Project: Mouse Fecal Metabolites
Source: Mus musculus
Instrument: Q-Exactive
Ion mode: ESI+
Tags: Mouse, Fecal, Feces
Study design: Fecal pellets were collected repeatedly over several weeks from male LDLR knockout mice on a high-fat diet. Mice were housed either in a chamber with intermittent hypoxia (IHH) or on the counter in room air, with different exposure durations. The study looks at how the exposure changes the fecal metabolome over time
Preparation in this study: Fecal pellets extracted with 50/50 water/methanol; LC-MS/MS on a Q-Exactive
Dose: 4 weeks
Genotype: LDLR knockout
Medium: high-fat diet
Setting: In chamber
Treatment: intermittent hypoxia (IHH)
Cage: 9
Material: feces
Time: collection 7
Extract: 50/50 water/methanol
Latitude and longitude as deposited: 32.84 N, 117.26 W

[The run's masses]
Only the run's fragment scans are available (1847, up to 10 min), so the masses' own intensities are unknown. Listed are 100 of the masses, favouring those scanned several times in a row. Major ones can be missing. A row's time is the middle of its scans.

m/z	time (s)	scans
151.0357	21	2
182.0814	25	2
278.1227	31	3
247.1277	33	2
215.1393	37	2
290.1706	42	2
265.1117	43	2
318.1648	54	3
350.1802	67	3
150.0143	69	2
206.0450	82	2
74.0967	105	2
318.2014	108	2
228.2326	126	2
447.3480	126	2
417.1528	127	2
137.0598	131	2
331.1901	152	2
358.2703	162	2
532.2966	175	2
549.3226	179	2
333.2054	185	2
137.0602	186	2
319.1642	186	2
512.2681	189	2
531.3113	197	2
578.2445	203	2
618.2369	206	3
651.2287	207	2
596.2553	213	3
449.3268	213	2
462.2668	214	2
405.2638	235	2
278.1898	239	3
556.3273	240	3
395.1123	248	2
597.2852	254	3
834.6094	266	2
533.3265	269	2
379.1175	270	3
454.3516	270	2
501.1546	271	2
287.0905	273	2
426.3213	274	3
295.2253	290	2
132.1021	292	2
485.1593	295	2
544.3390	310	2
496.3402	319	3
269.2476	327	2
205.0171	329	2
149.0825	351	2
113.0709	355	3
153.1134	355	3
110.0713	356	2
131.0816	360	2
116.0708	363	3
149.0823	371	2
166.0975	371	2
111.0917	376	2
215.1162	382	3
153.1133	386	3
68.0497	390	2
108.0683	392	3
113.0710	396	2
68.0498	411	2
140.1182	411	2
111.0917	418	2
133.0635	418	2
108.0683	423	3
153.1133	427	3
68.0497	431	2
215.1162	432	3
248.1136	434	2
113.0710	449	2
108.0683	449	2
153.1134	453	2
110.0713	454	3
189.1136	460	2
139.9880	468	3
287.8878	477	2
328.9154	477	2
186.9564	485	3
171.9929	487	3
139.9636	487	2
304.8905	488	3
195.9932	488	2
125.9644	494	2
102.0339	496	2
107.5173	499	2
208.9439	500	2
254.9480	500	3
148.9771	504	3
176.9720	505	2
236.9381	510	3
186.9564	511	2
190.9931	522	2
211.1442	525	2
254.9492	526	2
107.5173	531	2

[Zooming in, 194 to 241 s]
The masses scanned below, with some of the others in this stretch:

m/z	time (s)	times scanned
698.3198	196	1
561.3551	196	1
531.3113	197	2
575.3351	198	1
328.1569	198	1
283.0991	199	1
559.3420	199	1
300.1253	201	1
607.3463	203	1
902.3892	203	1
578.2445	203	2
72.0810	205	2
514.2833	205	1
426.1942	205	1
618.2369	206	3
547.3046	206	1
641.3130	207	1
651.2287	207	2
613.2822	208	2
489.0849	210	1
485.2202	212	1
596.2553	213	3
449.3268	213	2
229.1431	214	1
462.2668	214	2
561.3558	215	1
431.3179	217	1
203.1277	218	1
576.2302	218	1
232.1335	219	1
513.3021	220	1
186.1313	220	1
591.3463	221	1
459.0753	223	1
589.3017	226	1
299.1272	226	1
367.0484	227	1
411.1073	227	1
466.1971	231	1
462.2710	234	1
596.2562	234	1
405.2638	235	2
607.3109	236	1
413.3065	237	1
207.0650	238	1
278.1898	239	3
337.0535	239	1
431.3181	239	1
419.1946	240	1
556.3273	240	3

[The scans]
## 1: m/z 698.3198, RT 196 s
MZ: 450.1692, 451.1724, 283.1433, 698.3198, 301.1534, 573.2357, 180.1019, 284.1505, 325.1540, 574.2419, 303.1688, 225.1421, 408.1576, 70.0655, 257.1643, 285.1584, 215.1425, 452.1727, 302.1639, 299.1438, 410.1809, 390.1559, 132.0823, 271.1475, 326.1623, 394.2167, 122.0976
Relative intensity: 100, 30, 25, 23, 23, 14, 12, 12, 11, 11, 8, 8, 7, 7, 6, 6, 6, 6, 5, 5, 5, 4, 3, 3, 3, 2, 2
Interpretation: Likely formula C35H47N5O8S ([M+H]+, ion C35H48N5O8S+). Confidence 0.85. Likely class: Tetrapyrroles and derivatives.
Peaks:
698.3198 precursor
574.2419 C33H36NO8+
573.2357 C28H37N4O7S+
257.1643 C16H21N2O+
225.1421 C12H21N2S+
215.1425 C15H19O+
180.1019 C10H14NO2+
70.0655 C4H8N+

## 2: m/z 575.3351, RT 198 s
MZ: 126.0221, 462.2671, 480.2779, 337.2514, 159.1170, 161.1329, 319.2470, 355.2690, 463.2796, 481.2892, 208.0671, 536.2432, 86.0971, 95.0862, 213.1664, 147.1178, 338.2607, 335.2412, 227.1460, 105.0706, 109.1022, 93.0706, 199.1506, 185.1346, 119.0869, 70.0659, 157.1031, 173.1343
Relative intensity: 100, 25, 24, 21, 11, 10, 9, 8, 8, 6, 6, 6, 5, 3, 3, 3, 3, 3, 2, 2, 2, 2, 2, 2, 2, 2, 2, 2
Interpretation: Tentative composition C34H48NaO6+. This ion alone may not settle the call. Some main peaks are unassigned, so the spectrum may be mixed.

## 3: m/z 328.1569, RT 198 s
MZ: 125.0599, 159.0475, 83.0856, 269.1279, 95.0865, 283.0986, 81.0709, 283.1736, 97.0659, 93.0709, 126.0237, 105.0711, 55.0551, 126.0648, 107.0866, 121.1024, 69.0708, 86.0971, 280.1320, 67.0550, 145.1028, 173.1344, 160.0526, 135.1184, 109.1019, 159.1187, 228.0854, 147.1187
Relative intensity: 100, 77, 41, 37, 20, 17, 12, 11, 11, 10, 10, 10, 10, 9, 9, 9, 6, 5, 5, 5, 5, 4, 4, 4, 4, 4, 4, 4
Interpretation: Tentative composition C16H26NO4S+. Confidence 0.52.
Peaks:
283.0986 C14H19O4S+
159.0475 C7H11O2S+
125.0599 C7H9O2+
121.1024 C9H13+
109.1019 C8H13+
107.0866 C8H11+
97.0659 C6H9O+
95.0865 C7H11+
93.0709 C7H9+
86.0971 C5H12N+
83.0856 C6H11+
81.0709 C6H9+
69.0708 C5H9+
67.0550 C5H7+
55.0551 C4H7+

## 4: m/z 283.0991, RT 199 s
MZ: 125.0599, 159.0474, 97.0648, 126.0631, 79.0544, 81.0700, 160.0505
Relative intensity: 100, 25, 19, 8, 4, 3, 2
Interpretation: Tentative composition C14H19O4S+. Confidence 0.70.
Peaks:
159.0474 C7H11O2S+
125.0599 C7H9O2+
97.0648 C6H9O+

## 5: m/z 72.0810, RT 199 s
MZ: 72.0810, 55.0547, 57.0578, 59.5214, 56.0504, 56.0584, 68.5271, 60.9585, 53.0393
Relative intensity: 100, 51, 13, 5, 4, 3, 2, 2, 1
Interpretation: Tentative composition C4H10N+. Confidence 0.87.
Peaks:
72.0810 precursor
56.0504 C3H6N+
55.0547 C4H7+

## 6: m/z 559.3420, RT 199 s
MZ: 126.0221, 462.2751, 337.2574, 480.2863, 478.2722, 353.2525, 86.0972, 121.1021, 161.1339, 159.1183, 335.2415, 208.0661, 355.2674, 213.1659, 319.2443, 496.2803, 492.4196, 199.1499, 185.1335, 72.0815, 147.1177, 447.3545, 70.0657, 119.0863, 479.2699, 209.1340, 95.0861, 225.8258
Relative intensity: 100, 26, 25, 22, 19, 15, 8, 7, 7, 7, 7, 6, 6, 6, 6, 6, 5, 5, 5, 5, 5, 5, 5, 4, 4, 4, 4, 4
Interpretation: Tentative composition C28H51N2O7S+. Confidence 0.59.
Peaks:
355.2674 C21H39O2S+
319.2443 C21H35S+
213.1659 C13H25S+
209.1340 C16H17+
185.1335 C14H17+
147.1177 C11H15+
126.0221 C2H8NO3S+
121.1021 C9H13+
119.0863 C9H11+
95.0861 C7H11+
86.0972 C5H12N+
72.0815 C4H10N+
70.0657 C4H8N+
Candidates for C28H47NO7S [M+NH4]+, with the chance of each:
CC(CCC(=O)NCCS(=O)(=O)O)C1CCC2C3C(=O)CC4CC(OCCO)CCC4(C)C3CCC12C (in silico) 11%
not listed 89%

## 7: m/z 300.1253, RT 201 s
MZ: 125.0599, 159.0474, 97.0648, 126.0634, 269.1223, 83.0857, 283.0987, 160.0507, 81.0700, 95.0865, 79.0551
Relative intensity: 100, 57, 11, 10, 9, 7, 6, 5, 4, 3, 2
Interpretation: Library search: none. Ranked ion formulas (unconfirmed): C14H22NO4S+, score 0.50. Top candidate: [M+H]+ of C14H21NO4S. Assuming C14H22NO4S+: assigned product ions: 283.0987 C14H19O4S+, 159.0474 C7H11O2S+, 125.0599 C7H9O2+, 97.0648 C6H9O+, 83.0857 C6H11+.

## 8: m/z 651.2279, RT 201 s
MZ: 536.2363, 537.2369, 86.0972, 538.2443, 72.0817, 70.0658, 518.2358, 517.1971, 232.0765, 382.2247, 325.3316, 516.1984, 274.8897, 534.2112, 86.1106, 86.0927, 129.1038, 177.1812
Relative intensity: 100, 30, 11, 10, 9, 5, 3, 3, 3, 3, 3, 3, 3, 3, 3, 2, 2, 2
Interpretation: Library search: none. No confident formula. By mass alone: 86.0972 C5H12N+, 72.0817 C4H10N+, 70.0658 C4H8N+.

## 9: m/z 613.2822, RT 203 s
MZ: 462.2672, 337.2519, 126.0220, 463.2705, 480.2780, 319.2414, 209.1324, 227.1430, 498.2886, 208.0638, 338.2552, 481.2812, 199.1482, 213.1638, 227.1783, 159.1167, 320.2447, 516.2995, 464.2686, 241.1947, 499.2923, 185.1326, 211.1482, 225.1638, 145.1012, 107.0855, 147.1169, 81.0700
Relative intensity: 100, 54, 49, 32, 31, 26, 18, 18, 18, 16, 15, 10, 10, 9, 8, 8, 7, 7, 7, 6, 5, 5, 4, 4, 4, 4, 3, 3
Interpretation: [M+NH4]+ of C26H45NO10S2; a weak lead is 3-Sulfocholyltaurine, CC(CCC(=O)NCCS(=O)(=O)O)C1CCC2C3C(O)CC4CC(OS(=O)(=O)O)CCC4(C)C3CC(O)C12C or something close to it. Confidence 0.52. Likely class: Steroids and steroid derivatives.
Peaks:
516.2995 C26H46NO7S+
498.2886 C23H48NO6S2+
464.2686 C22H42NO7S+
462.2672 C22H40NO9+
241.1947 C18H25+
227.1783 C17H23+
227.1430 C16H19O+
225.1638 C17H21+
213.1638 C16H21+
211.1482 C16H19+
208.0638 C7H14NO4S+
199.1482 C15H19+
185.1326 C14H17+
159.1167 C12H15+
126.0220 C2H8NO3S+
Candidates for C26H45NO10S2 [M+NH4]+, with the chance of each:
3-Sulfocholyltaurine, CC(CCC(=O)NCCS(=O)(=O)O)C1CCC2C3C(O)CC4CC(OS(=O)(=O)O)CCC4(C)C3CC(O)C12C 28%
CC(CCC(=O)NCCS(=O)(=O)O)C1CCC2C3C(OS(=O)(=O)O)CC4CC(O)CCC4(C)C3CC(O)C12C 14%
CC(CCC(=O)NCCS(=O)(=O)O)C1CCC2C3C(O)CC4CC(O)CCC4(C)C3CC(OS(=O)(=O)O)C12C (in silico) 3%
not listed 55%

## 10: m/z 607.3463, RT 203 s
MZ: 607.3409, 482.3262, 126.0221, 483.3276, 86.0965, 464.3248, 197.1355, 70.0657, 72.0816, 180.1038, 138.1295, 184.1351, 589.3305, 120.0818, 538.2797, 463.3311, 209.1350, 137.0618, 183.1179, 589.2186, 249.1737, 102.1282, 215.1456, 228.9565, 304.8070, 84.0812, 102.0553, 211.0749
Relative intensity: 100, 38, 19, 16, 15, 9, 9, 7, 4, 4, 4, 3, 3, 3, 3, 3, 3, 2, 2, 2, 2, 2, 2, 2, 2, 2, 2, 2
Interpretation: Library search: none. No confident formula. By mass alone: 120.0818 C8H10N+, 102.1282 C6H16N+, 86.0965 C5H12N+, 84.0812 C5H10N+, 72.0816 C4H10N+, 70.0657 C4H8N+. Possible markers: 86.0965 (leucine or isoleucine immonium), 70.0657 (proline immonium).

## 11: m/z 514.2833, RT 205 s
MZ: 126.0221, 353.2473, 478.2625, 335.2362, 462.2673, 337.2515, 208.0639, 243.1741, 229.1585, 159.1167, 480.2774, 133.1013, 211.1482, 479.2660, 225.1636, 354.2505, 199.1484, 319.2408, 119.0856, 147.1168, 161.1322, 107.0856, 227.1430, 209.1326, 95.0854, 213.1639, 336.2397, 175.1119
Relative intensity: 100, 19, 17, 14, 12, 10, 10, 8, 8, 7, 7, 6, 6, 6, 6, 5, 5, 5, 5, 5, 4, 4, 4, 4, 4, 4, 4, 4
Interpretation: Likely formula C26H43NO7S ([M+H]+, ion C26H44NO7S+). Confidence 0.90. Likely class: Steroids and steroid derivatives.
Peaks:
478.2625 C26H40NO5S+
353.2473 C24H33O2+
337.2515 C24H33O+
335.2362 C24H31O+
319.2408 C24H31+
243.1741 C17H23O+
229.1585 C16H21O+
227.1430 C16H19O+
225.1636 C17H21+
213.1639 C16H21+
211.1482 C16H19+
209.1326 C16H17+
208.0639 C7H14NO4S+
199.1484 C15H19+
175.1119 C12H15O+
161.1322 C12H17+
159.1167 C12H15+
147.1168 C11H15+
133.1013 C10H13+
126.0221 C2H8NO3S+
119.0856 C9H11+
107.0856 C8H11+
95.0854 C7H11+
Candidates for C26H43NO7S [M+H]+, with the chance of each:
7-oxo-taurodeoxycholate, CC(CCC(=O)NCCS(=O)(=O)O)C1CCC2C3C(=O)CC4CC(O)CCC4(C)C3CC(O)C12C 7%
CC(CCC(=O)NCCS(=O)(=O)O)C1CCC2C3C(=O)C(O)C4CC(O)CCC4(C)C3CCC12C (in silico) 6%
not listed 87%

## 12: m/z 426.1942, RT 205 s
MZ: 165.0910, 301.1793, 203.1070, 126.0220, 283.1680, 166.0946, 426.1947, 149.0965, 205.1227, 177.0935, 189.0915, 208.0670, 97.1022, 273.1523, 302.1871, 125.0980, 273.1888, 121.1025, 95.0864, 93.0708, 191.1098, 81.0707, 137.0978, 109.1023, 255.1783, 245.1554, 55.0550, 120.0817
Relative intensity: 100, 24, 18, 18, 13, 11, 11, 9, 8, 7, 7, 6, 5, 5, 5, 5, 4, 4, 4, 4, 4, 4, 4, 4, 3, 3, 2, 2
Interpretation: Likely formula C21H31NO6S ([M+H]+, ion C21H32NO6S+). Confidence 0.83.
Peaks:
426.1947 precursor
301.1793 C19H25O3+
283.1680 C19H23O2+
273.1888 C15H29O2S+
273.1523 C14H25O3S+
205.1227 C13H17O2+
203.1070 C13H15O2+
189.0915 C12H13O2+
177.0935 C8H17O2S+
165.0910 C10H13O2+
149.0965 C10H13O+
126.0220 C2H8NO3S+
97.1022 C7H13+
95.0864 C7H11+
93.0708 C7H9+

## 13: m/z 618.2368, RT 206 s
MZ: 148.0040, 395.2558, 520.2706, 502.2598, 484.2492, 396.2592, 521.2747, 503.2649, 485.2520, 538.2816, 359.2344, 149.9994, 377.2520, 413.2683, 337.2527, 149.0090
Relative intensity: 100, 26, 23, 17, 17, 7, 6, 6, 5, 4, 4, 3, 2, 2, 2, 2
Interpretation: [M+Na]+ of C26H45NO10S2; a weak lead is 3-Sulfocholyltaurine, CC(CCC(=O)NCCS(=O)(=O)O)C1CCC2C3C(O)CC4CC(OS(=O)(=O)O)CCC4(C)C3CC(O)C12C or something close to it. Confidence 0.52. Likely class: Steroids and steroid derivatives.
Peaks:
538.2816 C26H45NNaO7S+
520.2706 C26H43NNaO6S+
Candidates for C26H45NO10S2 [M+Na]+, with the chance of each:
3-Sulfocholyltaurine, CC(CCC(=O)NCCS(=O)(=O)O)C1CCC2C3C(O)CC4CC(OS(=O)(=O)O)CCC4(C)C3CC(O)C12C 14%
CC(CCC(=O)NCCS(=O)(=O)O)C1CCC2C3C(OS(=O)(=O)O)CC4CC(O)CCC4(C)C3CC(O)C12C 9%
CC(CCC(=O)NCCS(=O)(=O)O)C1CCC2C3C(OS(=O)(=O)O)C(O)C4CC(O)CCC4(C)C3CCC12C 7%
not listed 70%

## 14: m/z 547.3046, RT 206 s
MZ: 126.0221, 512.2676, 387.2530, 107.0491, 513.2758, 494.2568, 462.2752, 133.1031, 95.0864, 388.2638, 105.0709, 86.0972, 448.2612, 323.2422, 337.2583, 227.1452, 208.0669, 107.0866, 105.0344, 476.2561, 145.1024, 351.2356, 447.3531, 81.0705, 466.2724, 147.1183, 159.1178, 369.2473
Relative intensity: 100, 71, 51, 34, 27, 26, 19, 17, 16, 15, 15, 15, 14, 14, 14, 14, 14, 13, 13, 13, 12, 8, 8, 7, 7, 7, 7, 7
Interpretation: Tentative composition C26H47N2O8S+. This ion alone may not settle the call. Confidence 0.73.
Peaks:
513.2758 C26H43NO7S+•
512.2676 C26H42NO7S+
494.2568 C26H40NO6S+
476.2561 C22H40N2O7S+•
387.2530 C24H35O4+
227.1452 C13H23OS+
208.0669 C10H12N2OS+•
159.1178 C12H15+
145.1024 C11H13+
126.0221 C2H8NO3S+
107.0866 C8H11+
107.0491 C7H7O+
105.0709 C8H9+
105.0344 C7H5O+
95.0864 C7H11+
86.0972 C5H12N+
81.0705 C6H9+

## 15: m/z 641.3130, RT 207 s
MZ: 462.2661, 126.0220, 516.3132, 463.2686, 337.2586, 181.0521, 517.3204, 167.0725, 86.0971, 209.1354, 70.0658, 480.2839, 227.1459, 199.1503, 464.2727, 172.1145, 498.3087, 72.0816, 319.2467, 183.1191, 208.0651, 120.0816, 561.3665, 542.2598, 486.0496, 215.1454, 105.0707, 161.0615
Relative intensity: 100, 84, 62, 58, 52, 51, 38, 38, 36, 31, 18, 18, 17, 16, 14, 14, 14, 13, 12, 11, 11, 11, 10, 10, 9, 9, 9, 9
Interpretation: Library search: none. No confident formula. By mass alone: 120.0816 C8H10N+, 105.0707 C8H9+, 86.0971 C5H12N+, 72.0816 C4H10N+, 70.0658 C4H8N+. Possible markers: 86.0971 (leucine or isoleucine immonium), 70.0658 (proline immonium).

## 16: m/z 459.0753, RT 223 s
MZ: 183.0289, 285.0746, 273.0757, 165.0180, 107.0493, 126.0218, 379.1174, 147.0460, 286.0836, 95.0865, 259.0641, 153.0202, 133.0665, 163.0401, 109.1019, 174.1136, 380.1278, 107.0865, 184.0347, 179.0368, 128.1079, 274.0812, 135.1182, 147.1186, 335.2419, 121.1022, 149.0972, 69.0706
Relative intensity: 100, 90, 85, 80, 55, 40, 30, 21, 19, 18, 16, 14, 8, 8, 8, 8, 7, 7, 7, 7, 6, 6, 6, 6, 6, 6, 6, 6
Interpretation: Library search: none. No confident formula. Losses from the precursor: SO3 to 379.1174. By mass alone: 149.0972 C10H13O+, 128.1079 C7H14NO+, 121.1022 C9H13+, 109.1019 C8H13+, 107.0865 C8H11+, 95.0865 C7H11+, 69.0706 C5H9+.

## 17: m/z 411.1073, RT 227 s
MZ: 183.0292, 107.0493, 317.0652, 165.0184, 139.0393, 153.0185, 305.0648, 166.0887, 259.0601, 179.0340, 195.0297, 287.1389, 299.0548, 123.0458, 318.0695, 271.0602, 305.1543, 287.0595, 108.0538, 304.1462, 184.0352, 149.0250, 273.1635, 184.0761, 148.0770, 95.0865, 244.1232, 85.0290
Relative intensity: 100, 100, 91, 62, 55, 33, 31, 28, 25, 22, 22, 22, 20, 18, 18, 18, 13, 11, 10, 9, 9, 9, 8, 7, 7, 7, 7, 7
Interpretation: [M+H]+ of C22H18O8; a weak lead is O=C1c2c(O)cc(O)c(Cc3ccc(O)cc3)c2OC(c2ccc(O)c(O)c2)C1O or something close to it. Confidence 0.50.
Peaks:
317.0652 C16H13O7+
305.0648 C15H13O7+
299.0548 C16H11O6+
271.0602 C15H11O5+
259.0601 C14H11O5+
195.0297 C9H7O5+
183.0292 C8H7O5+
179.0340 C9H7O4+
165.0184 C8H5O4+
153.0185 C7H5O4+
139.0393 C7H7O3+
107.0493 C7H7O+
95.0865 C7H11+
85.0290 C4H5O2+

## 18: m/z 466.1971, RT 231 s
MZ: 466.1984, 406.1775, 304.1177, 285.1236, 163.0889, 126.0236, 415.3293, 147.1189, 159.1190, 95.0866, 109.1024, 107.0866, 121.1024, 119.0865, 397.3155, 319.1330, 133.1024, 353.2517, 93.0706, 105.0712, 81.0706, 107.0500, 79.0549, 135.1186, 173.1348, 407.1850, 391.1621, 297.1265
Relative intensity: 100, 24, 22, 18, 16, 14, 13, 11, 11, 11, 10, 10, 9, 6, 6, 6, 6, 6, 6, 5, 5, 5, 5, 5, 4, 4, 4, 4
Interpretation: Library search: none. No confident formula. Losses from the precursor: C2H4O2 to 406.1775. By mass alone: 133.1024 C10H13+, 119.0865 C9H11+, 107.0866 C8H11+, 107.0500 C7H7O+, 95.0866 C7H11+, 93.0706 C7H9+, 81.0706 C6H9+, 79.0549 C6H7+.

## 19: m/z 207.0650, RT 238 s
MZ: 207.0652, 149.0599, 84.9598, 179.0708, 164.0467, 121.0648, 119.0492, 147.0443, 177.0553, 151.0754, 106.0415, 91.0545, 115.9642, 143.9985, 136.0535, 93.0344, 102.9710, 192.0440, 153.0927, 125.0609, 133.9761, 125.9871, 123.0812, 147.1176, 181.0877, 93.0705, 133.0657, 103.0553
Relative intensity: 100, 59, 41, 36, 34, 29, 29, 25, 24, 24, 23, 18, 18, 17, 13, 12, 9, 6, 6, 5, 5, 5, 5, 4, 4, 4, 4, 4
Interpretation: Tentative composition C11H11O4+. Confidence 0.81.
Peaks:
207.0652 precursor
179.0708 C10H11O3+
177.0553 C10H9O3+
164.0467 C9H8O3+•
151.0754 C9H11O2+
149.0599 C9H9O2+
147.0443 C9H7O2+
133.0657 C9H9O+
125.0609 C7H9O2+
123.0812 C8H11O+
121.0648 C8H9O+
119.0492 C8H7O+
106.0415 C7H6O+•
103.0553 C8H7+
93.0705 C7H9+
93.0344 C6H5O+
91.0545 C7H7+

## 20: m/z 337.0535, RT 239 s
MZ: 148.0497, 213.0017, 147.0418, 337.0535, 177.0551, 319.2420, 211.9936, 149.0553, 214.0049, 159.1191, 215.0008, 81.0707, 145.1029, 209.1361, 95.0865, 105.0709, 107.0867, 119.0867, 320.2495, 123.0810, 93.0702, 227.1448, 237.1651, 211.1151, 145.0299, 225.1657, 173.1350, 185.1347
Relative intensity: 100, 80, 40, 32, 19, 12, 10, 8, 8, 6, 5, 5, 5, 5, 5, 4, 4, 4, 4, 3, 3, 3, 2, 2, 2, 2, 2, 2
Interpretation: Likely formula C14H18O4S2 ([M+Na]+, ion C14H18NaO4S2+). This ion alone may not settle the call. Confidence 0.77.
Peaks:
337.0535 precursor
213.0017 C7H10NaO2S2+
177.0551 C10H9O3+
147.0418 C7H8NaO2+
107.0867 C8H11+
105.0709 C8H9+
95.0865 C7H11+
81.0707 C6H9+

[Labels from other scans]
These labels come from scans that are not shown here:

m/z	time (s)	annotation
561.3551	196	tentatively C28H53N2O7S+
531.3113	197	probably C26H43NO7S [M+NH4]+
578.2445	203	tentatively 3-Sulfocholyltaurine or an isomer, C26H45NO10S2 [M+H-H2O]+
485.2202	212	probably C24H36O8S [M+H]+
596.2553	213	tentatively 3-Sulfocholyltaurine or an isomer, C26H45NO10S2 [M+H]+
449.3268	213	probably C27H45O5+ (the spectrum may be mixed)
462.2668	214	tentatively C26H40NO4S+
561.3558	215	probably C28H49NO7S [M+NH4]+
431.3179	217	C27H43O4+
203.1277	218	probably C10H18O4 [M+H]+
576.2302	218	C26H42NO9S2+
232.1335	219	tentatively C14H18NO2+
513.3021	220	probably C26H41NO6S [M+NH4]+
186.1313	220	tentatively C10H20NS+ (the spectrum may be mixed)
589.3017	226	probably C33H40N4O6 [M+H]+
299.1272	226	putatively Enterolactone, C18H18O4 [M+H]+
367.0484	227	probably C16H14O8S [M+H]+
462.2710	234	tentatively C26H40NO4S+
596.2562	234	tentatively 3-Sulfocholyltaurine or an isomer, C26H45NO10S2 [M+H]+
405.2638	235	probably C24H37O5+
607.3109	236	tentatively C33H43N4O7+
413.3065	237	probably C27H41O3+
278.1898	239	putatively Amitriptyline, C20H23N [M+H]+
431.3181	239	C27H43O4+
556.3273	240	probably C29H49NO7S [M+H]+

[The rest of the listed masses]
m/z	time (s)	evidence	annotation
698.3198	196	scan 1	probably C35H47N5O8S [M+H]+
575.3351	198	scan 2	tentatively C34H48NaO6+ (the spectrum may be mixed)
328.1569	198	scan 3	tentatively C16H26NO4S+
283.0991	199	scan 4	tentatively C14H19O4S+
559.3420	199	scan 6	tentatively C28H51N2O7S+
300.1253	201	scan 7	not assigned
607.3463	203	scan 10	not assigned
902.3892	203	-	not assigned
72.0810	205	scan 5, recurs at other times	tentatively C4H10N+ (perhaps background, or a peak's tail)
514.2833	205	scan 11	probably C26H43NO7S [M+H]+
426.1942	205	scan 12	probably C21H31NO6S [M+H]+
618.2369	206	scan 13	tentatively 3-Sulfocholyltaurine or an isomer, C26H45NO10S2 [M+Na]+
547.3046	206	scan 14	tentatively C26H47N2O8S+
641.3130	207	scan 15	not assigned
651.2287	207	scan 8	not assigned
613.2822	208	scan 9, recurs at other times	tentatively 3-Sulfocholyltaurine or an isomer, C26H45NO10S2 [M+NH4]+ (perhaps background, or a peak's tail)
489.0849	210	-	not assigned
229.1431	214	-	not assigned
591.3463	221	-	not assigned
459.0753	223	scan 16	not assigned
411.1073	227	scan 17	tentatively O=C1c2c(O)cc(O)c(Cc3ccc(O)cc3)c2OC(c2ccc(O)c(O)c2)C1O or an isomer, C22H18O8 [M+H]+
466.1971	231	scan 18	not assigned
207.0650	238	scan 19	tentatively C11H11O4+
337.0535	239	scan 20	probably C14H18O4S2 [M+Na]+
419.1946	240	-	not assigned